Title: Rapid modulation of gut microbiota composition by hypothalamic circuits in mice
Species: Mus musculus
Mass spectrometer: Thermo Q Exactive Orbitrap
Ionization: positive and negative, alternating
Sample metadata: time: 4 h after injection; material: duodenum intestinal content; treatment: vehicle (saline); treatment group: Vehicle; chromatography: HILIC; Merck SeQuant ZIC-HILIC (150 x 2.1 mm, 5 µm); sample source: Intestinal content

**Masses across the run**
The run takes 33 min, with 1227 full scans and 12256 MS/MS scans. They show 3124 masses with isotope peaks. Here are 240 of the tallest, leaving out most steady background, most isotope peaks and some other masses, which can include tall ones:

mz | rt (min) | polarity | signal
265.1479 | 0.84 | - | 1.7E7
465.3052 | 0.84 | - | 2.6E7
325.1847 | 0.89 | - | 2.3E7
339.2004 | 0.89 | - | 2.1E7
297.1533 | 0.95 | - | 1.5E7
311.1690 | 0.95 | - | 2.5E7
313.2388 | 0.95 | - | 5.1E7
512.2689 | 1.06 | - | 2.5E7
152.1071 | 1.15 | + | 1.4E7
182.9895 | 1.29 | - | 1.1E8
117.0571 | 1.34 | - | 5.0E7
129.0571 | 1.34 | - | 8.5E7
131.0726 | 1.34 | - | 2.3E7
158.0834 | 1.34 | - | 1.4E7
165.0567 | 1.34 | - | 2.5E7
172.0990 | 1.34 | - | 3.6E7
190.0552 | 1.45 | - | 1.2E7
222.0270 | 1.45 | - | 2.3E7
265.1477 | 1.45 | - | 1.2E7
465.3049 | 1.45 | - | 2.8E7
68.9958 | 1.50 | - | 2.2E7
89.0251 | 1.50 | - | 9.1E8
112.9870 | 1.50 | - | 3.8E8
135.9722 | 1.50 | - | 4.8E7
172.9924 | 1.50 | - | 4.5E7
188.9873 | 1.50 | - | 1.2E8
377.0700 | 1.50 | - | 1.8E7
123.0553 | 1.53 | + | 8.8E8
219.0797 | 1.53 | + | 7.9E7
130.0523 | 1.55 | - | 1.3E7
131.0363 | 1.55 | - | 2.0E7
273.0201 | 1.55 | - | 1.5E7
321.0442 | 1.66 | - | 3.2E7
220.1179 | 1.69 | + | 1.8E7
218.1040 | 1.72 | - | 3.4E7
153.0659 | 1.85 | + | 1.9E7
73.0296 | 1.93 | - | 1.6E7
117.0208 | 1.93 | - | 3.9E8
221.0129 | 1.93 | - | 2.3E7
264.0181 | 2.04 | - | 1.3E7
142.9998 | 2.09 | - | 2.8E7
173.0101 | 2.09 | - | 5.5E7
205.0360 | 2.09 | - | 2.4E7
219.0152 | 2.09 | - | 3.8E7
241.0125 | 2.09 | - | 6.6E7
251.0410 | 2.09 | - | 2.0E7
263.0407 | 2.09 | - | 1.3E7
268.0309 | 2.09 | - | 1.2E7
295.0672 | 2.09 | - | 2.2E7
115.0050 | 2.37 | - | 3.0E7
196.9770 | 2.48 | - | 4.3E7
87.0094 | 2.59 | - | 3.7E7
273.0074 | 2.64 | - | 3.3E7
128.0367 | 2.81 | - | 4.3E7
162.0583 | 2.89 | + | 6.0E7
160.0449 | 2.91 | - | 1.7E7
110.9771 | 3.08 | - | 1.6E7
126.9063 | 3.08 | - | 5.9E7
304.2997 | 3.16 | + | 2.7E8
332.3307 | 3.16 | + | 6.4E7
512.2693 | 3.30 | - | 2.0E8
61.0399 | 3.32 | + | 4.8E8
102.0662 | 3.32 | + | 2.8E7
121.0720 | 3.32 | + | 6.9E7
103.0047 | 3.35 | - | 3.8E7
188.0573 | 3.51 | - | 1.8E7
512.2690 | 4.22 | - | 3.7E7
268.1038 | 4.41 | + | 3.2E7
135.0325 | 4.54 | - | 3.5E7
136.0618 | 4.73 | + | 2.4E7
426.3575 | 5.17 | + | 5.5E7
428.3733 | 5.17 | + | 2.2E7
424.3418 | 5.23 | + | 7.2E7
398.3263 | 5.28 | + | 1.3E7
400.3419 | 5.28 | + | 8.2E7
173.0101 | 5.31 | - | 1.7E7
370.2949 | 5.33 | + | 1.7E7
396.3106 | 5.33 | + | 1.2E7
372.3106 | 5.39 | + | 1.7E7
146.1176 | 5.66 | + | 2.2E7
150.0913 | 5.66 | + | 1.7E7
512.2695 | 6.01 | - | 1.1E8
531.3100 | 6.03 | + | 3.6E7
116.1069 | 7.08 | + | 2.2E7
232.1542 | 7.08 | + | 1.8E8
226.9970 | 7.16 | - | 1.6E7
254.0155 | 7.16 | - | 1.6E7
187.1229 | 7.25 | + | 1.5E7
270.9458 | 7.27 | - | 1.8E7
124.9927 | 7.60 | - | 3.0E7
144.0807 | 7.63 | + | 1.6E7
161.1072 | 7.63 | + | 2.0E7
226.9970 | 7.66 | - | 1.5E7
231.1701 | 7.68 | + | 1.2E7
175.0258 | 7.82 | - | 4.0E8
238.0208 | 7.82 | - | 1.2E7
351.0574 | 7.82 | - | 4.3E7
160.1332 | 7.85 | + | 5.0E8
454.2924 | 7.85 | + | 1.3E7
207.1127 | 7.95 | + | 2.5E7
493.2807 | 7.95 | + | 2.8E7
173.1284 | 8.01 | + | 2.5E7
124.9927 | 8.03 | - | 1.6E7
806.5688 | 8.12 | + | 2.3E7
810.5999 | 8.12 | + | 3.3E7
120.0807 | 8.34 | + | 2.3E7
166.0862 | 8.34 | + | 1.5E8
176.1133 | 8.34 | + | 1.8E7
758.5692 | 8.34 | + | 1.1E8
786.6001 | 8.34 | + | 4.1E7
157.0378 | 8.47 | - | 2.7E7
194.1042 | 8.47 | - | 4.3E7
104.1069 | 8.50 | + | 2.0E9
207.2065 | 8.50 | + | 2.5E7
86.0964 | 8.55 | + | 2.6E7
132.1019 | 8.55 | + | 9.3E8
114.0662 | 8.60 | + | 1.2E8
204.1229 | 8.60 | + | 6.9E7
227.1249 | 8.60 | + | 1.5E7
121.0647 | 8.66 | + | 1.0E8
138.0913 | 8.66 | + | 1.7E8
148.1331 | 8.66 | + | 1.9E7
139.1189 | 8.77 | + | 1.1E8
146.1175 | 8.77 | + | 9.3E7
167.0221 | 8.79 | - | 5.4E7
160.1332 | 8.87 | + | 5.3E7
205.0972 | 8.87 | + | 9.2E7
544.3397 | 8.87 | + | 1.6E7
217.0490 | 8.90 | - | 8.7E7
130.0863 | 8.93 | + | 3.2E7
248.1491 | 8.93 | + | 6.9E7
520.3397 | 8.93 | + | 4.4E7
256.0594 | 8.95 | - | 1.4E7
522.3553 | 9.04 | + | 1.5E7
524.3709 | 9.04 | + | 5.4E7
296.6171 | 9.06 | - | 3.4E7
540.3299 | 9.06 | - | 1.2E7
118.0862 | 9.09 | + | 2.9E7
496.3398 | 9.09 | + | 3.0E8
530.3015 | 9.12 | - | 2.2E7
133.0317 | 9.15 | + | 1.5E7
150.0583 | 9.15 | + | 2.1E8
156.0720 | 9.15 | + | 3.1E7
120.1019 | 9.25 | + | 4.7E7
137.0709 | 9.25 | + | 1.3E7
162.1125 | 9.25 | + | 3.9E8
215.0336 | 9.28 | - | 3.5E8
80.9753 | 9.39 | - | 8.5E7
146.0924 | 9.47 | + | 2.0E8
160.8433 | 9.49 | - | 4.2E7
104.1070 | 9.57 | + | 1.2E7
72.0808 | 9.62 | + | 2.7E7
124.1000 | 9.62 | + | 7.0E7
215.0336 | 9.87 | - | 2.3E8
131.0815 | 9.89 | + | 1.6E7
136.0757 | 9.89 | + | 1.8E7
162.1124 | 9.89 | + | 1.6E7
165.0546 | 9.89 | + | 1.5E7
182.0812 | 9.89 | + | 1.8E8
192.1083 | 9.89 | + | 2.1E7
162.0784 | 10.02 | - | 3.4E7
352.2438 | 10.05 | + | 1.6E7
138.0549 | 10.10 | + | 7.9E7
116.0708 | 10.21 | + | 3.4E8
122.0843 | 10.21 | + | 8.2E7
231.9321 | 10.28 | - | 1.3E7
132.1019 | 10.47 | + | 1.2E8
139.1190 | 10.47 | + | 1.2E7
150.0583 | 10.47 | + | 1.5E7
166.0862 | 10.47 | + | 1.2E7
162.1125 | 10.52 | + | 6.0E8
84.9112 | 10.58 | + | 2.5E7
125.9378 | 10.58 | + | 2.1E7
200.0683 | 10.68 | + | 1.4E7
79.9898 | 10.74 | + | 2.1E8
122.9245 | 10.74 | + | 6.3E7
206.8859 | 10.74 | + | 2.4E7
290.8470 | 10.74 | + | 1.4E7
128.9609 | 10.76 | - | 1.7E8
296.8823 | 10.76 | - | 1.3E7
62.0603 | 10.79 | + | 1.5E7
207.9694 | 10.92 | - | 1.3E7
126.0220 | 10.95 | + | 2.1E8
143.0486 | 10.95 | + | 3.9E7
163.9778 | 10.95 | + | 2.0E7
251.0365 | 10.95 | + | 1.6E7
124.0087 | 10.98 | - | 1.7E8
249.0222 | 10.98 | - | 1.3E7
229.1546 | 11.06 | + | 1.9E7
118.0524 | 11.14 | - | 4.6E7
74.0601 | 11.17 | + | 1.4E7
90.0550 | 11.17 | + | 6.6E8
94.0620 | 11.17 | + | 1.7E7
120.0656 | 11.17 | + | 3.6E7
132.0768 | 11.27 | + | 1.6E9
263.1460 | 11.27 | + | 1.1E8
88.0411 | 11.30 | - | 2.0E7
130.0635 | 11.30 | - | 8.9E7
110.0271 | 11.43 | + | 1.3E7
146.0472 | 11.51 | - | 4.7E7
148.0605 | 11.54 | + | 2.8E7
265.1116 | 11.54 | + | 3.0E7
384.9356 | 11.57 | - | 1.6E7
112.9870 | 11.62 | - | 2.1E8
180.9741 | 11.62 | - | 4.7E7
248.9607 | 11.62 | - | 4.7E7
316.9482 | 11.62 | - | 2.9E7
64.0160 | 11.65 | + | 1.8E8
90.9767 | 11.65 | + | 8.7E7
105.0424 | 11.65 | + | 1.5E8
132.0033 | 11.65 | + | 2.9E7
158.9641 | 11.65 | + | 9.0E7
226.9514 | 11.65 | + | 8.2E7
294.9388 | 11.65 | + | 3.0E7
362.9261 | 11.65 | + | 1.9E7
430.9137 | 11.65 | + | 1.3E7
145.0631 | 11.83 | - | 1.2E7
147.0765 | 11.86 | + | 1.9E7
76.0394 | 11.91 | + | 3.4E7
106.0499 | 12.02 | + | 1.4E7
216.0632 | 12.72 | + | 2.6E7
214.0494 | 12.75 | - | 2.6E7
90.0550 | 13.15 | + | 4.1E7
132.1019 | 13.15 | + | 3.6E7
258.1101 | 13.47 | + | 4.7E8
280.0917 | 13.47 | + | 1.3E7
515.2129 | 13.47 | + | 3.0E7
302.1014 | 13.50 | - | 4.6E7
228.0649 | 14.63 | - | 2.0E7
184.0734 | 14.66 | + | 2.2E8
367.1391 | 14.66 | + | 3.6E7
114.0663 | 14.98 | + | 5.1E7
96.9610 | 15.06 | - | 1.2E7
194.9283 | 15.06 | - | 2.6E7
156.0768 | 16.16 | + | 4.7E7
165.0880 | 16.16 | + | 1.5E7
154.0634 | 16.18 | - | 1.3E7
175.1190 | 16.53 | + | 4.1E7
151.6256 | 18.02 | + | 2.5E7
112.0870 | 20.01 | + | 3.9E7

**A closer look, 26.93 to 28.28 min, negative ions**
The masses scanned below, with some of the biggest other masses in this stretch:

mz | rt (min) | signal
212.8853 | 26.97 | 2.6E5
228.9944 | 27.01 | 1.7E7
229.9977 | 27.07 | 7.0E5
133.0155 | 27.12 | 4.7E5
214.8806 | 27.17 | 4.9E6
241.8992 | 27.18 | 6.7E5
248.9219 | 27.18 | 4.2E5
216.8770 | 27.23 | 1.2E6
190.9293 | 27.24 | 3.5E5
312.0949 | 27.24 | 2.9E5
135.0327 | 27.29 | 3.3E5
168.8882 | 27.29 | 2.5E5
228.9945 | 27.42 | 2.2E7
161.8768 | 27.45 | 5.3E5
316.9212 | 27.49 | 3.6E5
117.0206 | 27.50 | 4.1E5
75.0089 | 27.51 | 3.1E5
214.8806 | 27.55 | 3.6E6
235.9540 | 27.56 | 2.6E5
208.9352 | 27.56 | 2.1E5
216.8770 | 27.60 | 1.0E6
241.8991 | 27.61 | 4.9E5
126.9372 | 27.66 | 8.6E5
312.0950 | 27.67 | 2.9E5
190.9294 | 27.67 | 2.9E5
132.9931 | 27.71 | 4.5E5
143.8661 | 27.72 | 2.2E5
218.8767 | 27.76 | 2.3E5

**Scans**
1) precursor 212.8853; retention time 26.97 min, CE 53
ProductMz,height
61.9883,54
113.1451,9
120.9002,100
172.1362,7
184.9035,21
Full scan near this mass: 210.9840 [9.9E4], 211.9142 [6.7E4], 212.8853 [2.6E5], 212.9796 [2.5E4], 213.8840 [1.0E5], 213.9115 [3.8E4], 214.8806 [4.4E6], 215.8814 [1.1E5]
Reads as inorganic or metal-containing ion. A better scan would help confirm this. (p = 0.78)

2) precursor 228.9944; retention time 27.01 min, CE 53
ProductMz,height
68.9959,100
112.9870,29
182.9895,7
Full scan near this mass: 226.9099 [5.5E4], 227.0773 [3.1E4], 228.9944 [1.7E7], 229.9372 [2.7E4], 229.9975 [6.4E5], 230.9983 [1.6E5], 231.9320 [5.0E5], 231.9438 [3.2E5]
Ion formula probably C4H3F6O4-. (p = 0.84).
Assigned peaks:
- 68.9959 CF3-
- 182.9895 C3HF6O2- loss of CH2O2

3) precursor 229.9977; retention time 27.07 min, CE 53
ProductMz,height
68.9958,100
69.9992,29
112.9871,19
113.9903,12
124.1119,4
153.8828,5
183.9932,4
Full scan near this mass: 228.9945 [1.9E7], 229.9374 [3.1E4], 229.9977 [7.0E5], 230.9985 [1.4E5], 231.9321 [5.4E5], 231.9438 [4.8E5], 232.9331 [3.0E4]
Ion formula probably C4H3F6O4-. The selected precursor is its M+1 isotope peak. (p = 0.57)

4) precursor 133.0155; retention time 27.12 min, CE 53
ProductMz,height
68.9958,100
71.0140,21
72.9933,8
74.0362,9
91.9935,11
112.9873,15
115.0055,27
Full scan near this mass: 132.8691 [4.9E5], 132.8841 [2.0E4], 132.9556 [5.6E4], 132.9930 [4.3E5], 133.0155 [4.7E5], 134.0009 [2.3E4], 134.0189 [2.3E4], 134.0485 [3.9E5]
Ion formula probably C5HN4O-. A better scan would help confirm this. Much of the strong signal is not assigned to this ion. The spectrum may be mixed.

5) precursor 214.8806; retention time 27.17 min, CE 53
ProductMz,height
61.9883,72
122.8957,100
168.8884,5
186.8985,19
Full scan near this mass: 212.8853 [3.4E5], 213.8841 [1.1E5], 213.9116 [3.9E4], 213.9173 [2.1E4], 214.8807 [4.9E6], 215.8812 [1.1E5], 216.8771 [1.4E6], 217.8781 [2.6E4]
Reads as inorganic or metal-containing ion. (p = 0.80)

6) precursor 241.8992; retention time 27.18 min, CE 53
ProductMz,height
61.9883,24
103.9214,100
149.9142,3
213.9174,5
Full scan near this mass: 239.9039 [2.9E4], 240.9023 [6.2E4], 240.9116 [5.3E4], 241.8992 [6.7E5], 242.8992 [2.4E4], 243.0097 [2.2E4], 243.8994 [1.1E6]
Reads as inorganic or metal-containing ion. (p = 0.80)

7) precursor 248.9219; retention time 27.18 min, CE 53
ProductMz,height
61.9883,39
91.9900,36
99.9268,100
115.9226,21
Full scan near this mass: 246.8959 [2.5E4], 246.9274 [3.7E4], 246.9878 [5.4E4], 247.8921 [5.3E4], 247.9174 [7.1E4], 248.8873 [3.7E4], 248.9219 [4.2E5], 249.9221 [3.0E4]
Reads as inorganic or metal-containing ion. A better scan would help confirm this. (p = 0.78)

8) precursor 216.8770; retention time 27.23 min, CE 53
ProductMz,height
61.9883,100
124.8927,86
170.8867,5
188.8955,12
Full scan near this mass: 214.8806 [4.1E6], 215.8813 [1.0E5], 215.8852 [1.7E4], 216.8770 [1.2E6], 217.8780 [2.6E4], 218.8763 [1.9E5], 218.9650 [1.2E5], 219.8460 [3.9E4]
Reads as inorganic or metal-containing ion. (p = 0.80)

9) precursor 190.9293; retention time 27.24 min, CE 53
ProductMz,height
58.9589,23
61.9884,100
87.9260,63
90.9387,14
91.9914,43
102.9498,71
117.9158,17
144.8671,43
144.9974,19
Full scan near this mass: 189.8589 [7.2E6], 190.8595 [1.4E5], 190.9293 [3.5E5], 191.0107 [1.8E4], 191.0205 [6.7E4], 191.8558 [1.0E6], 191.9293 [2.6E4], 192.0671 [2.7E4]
Reads as inorganic or metal-containing ion. (p = 0.80)

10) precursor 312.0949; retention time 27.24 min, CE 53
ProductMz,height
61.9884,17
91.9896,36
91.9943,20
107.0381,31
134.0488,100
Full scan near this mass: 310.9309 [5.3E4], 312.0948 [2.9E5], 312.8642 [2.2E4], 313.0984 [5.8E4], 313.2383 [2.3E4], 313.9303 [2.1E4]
Ion formula probably C11H14N5O6-. (p = 0.87).
Assigned peaks:
- 107.0381 C6H5NO-•
- 134.0488 C7H6N2O-•

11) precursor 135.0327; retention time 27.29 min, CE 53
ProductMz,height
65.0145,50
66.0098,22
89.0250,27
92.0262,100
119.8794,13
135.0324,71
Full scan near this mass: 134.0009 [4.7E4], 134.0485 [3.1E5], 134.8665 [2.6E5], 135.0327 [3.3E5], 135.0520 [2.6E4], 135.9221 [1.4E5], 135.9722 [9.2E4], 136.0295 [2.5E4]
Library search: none. Formula: undetermined. Losses from the precursor: HNCO to 92.0262.

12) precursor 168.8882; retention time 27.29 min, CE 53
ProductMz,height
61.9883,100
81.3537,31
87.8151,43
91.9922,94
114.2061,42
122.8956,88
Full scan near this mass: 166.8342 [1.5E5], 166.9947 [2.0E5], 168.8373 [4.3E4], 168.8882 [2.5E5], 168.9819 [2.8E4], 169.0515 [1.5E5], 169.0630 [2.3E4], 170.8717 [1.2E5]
Reads as inorganic or metal-containing ion. A better scan would help confirm this. (p = 0.78)

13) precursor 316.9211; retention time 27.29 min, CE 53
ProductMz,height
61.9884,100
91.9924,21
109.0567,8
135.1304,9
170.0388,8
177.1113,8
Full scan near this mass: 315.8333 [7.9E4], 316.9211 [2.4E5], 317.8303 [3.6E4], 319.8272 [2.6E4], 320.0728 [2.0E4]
Ion formula probably C7H8ClO6P2S-. A better scan would help confirm this. Much of the strong signal is not assigned to this ion.

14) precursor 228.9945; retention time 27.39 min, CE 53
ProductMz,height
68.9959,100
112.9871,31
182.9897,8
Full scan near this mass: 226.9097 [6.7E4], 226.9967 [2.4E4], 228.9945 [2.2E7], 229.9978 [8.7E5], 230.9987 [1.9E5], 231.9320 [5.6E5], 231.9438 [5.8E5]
Ion formula probably C4H3F6O4-. (p = 0.84).
Assigned peaks:
- 68.9959 CF3-
- 182.9897 C3HF6O2- loss of CH2O2

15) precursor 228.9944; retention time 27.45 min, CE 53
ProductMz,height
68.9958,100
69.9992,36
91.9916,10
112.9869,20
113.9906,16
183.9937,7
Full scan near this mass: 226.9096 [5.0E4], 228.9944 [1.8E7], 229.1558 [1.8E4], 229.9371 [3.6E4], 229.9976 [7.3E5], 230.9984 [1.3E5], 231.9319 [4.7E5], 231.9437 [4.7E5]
Ion formula C4H3F6O4-; adduct and structure open. A better scan would help confirm this. (p = 0.97).
Assigned peaks:
- 68.9958 CF3-

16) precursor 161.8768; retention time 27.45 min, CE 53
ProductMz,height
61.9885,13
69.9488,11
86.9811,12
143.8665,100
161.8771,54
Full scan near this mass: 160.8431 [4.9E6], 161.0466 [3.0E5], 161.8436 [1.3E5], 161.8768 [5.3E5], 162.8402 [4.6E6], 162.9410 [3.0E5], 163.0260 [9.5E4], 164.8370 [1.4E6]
Reads as inorganic or metal-containing ion. (p = 0.65)

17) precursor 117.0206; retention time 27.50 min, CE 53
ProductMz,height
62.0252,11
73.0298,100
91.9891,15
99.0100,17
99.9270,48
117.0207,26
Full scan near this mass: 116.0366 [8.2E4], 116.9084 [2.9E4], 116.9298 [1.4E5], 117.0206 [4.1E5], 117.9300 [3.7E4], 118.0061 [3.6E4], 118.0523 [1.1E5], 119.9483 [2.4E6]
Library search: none. Formula: undetermined. Losses from the precursor: H2O to 99.0100, CO2 to 73.0298. Small ions: 73.0298 C3H5O2-.

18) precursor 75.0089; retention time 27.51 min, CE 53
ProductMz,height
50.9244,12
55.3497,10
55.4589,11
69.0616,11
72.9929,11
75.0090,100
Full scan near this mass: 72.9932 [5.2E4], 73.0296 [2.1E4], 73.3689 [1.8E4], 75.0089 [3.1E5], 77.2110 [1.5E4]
Ion formula probably C2H3O3-.

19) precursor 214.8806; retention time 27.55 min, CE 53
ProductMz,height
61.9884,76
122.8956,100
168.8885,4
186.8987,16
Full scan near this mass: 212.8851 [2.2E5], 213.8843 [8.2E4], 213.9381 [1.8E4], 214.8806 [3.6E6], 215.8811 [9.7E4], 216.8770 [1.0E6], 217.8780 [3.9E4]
Reads as inorganic or metal-containing ion. (p = 0.80)

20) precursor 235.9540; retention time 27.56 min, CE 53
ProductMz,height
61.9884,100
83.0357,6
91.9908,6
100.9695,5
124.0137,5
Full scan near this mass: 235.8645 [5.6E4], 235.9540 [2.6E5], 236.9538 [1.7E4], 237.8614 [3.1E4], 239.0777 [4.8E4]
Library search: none. Ranked ion formulas (unconfirmed): C5H3ClN3O4S-, score 0.08.

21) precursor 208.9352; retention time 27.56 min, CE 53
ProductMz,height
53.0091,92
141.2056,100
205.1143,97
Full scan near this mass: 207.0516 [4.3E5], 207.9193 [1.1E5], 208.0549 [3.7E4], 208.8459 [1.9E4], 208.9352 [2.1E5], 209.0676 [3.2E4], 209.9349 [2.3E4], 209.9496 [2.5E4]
Reads as inorganic or metal-containing ion. A better scan would help confirm this. (p = 0.78)

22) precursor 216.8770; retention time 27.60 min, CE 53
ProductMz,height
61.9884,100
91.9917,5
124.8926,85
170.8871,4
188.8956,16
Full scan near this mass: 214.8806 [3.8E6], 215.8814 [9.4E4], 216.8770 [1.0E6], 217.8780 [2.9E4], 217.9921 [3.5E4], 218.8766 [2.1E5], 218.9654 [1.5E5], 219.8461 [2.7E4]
Reads as inorganic or metal-containing ion. (p = 0.80)

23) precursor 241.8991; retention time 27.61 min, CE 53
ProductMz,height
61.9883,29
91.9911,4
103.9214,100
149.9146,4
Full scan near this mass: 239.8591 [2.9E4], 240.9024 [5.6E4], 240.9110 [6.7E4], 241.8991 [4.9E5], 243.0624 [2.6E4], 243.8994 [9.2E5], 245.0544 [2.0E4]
Reads as inorganic or metal-containing ion. (p = 0.80)

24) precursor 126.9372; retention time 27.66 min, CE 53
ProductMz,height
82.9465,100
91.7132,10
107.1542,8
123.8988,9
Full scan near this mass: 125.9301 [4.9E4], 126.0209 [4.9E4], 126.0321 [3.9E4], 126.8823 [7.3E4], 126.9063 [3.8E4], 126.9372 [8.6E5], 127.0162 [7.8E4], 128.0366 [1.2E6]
Reads as inorganic or metal-containing ion. A better scan would help confirm this. (p = 0.77)

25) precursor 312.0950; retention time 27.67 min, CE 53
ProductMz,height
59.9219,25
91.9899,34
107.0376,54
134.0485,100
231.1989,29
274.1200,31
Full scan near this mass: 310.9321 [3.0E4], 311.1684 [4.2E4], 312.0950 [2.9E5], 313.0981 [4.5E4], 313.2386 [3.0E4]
[M+HCOO]- of C10H13N5O4; best candidate, uncertain: Adenosine, Nc1ncnc2c1ncn2C1OC(CO)C(O)C1O. (p = 0.66).
Chance of each structure for C10H13N5O4 [M+HCOO]-:
- Adenosine, Nc1ncnc2c1ncn2C1OC(CO)C(O)C1O, p=66%
- something else, p=34%
Assigned peaks:
- 107.0376 C6H5NO-•
- 134.0485 C7H6N2O-•

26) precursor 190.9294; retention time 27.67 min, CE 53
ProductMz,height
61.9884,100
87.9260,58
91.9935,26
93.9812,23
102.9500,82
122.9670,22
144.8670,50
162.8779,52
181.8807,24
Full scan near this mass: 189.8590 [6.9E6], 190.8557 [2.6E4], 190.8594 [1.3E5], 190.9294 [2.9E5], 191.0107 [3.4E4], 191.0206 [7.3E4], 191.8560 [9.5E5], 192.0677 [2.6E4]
Reads as inorganic or metal-containing ion. (p = 0.80)

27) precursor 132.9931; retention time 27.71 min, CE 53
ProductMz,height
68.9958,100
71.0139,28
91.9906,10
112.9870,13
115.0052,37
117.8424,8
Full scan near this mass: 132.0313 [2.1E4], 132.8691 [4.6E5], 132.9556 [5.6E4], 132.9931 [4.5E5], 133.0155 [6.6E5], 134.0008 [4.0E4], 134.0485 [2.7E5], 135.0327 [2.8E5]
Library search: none. Formula: undetermined. Small ions: 71.0139 C3H3O2-. The spectrum may be mixed.

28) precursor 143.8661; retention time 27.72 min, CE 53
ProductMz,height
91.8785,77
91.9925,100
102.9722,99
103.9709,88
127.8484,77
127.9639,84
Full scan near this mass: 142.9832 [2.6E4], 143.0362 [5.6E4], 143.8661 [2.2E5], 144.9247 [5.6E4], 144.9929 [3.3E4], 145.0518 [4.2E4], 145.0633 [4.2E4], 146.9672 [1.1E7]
Reads as inorganic or metal-containing ion. (p = 0.65)

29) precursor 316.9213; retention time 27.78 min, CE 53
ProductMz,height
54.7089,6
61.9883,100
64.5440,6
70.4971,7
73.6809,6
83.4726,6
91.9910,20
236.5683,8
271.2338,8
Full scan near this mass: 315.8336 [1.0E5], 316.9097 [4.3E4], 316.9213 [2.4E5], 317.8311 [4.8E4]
Ion formula probably C7H8ClO6P2S-. A better scan would help confirm this. Much of the strong signal is not assigned to this ion.

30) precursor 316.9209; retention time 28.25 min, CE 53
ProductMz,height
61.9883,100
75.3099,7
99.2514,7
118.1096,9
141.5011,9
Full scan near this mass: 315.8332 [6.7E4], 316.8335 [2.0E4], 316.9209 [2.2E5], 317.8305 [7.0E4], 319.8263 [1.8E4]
Ion formula probably C7H8ClO6P2S-. A better scan would help confirm this. Much of the strong signal is not assigned to this ion.

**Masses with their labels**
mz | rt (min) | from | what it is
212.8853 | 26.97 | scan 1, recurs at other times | probably an inorganic or metal-containing ion (perhaps background, or a peak's tail)
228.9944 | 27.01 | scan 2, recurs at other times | tentatively C4H3F6O4- (perhaps background, or a peak's tail)
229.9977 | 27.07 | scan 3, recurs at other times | perhaps an isotope peak of C4H3F6O4- (perhaps background, or a peak's tail)
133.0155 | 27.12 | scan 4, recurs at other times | tentatively C5HN4O- (the spectrum may be mixed) (perhaps background, or a peak's tail)
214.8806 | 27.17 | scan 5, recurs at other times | probably an inorganic or metal-containing ion (perhaps background, or a peak's tail)
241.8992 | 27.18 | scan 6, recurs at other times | probably an inorganic or metal-containing ion (perhaps background, or a peak's tail)
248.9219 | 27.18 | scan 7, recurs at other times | probably an inorganic or metal-containing ion (perhaps background, or a peak's tail)
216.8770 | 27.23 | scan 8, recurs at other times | probably an inorganic or metal-containing ion (perhaps background, or a peak's tail)
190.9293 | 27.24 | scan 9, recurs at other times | probably an inorganic or metal-containing ion (perhaps background, or a peak's tail)
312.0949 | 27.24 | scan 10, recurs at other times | tentatively C11H14N5O6- (perhaps background, or a peak's tail)
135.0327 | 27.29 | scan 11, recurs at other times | unknown (perhaps background, or a peak's tail)
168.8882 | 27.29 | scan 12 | probably an inorganic or metal-containing ion
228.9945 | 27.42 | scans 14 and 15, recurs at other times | tentatively C4H3F6O4- (perhaps background, or a peak's tail)
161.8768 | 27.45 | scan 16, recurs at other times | probably an inorganic or metal-containing ion (perhaps background, or a peak's tail)
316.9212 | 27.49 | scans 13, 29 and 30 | tentatively C7H8ClO6P2S- (the spectrum may be mixed)
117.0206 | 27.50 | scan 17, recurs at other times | unknown (perhaps background, or a peak's tail)
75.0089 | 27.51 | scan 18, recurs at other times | tentatively C2H3O3- (perhaps background, or a peak's tail)
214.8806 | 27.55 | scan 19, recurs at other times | probably an inorganic or metal-containing ion (perhaps background, or a peak's tail)
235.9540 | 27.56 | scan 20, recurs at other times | unknown (perhaps background, or a peak's tail)
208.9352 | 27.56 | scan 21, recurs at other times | probably an inorganic or metal-containing ion (perhaps background, or a peak's tail)
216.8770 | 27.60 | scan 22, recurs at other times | probably an inorganic or metal-containing ion (perhaps background, or a peak's tail)
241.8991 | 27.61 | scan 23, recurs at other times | probably an inorganic or metal-containing ion (perhaps background, or a peak's tail)
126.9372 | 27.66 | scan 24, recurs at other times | probably an inorganic or metal-containing ion (perhaps background, or a peak's tail)
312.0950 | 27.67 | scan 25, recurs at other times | tentatively Adenosine, C10H13N5O4 [M+HCOO]- (perhaps background, or a peak's tail)
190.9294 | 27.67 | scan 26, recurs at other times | probably an inorganic or metal-containing ion (perhaps background, or a peak's tail)
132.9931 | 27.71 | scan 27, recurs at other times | unknown (perhaps background, or a peak's tail)
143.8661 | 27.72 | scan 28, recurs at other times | probably an inorganic or metal-containing ion (perhaps background, or a peak's tail)
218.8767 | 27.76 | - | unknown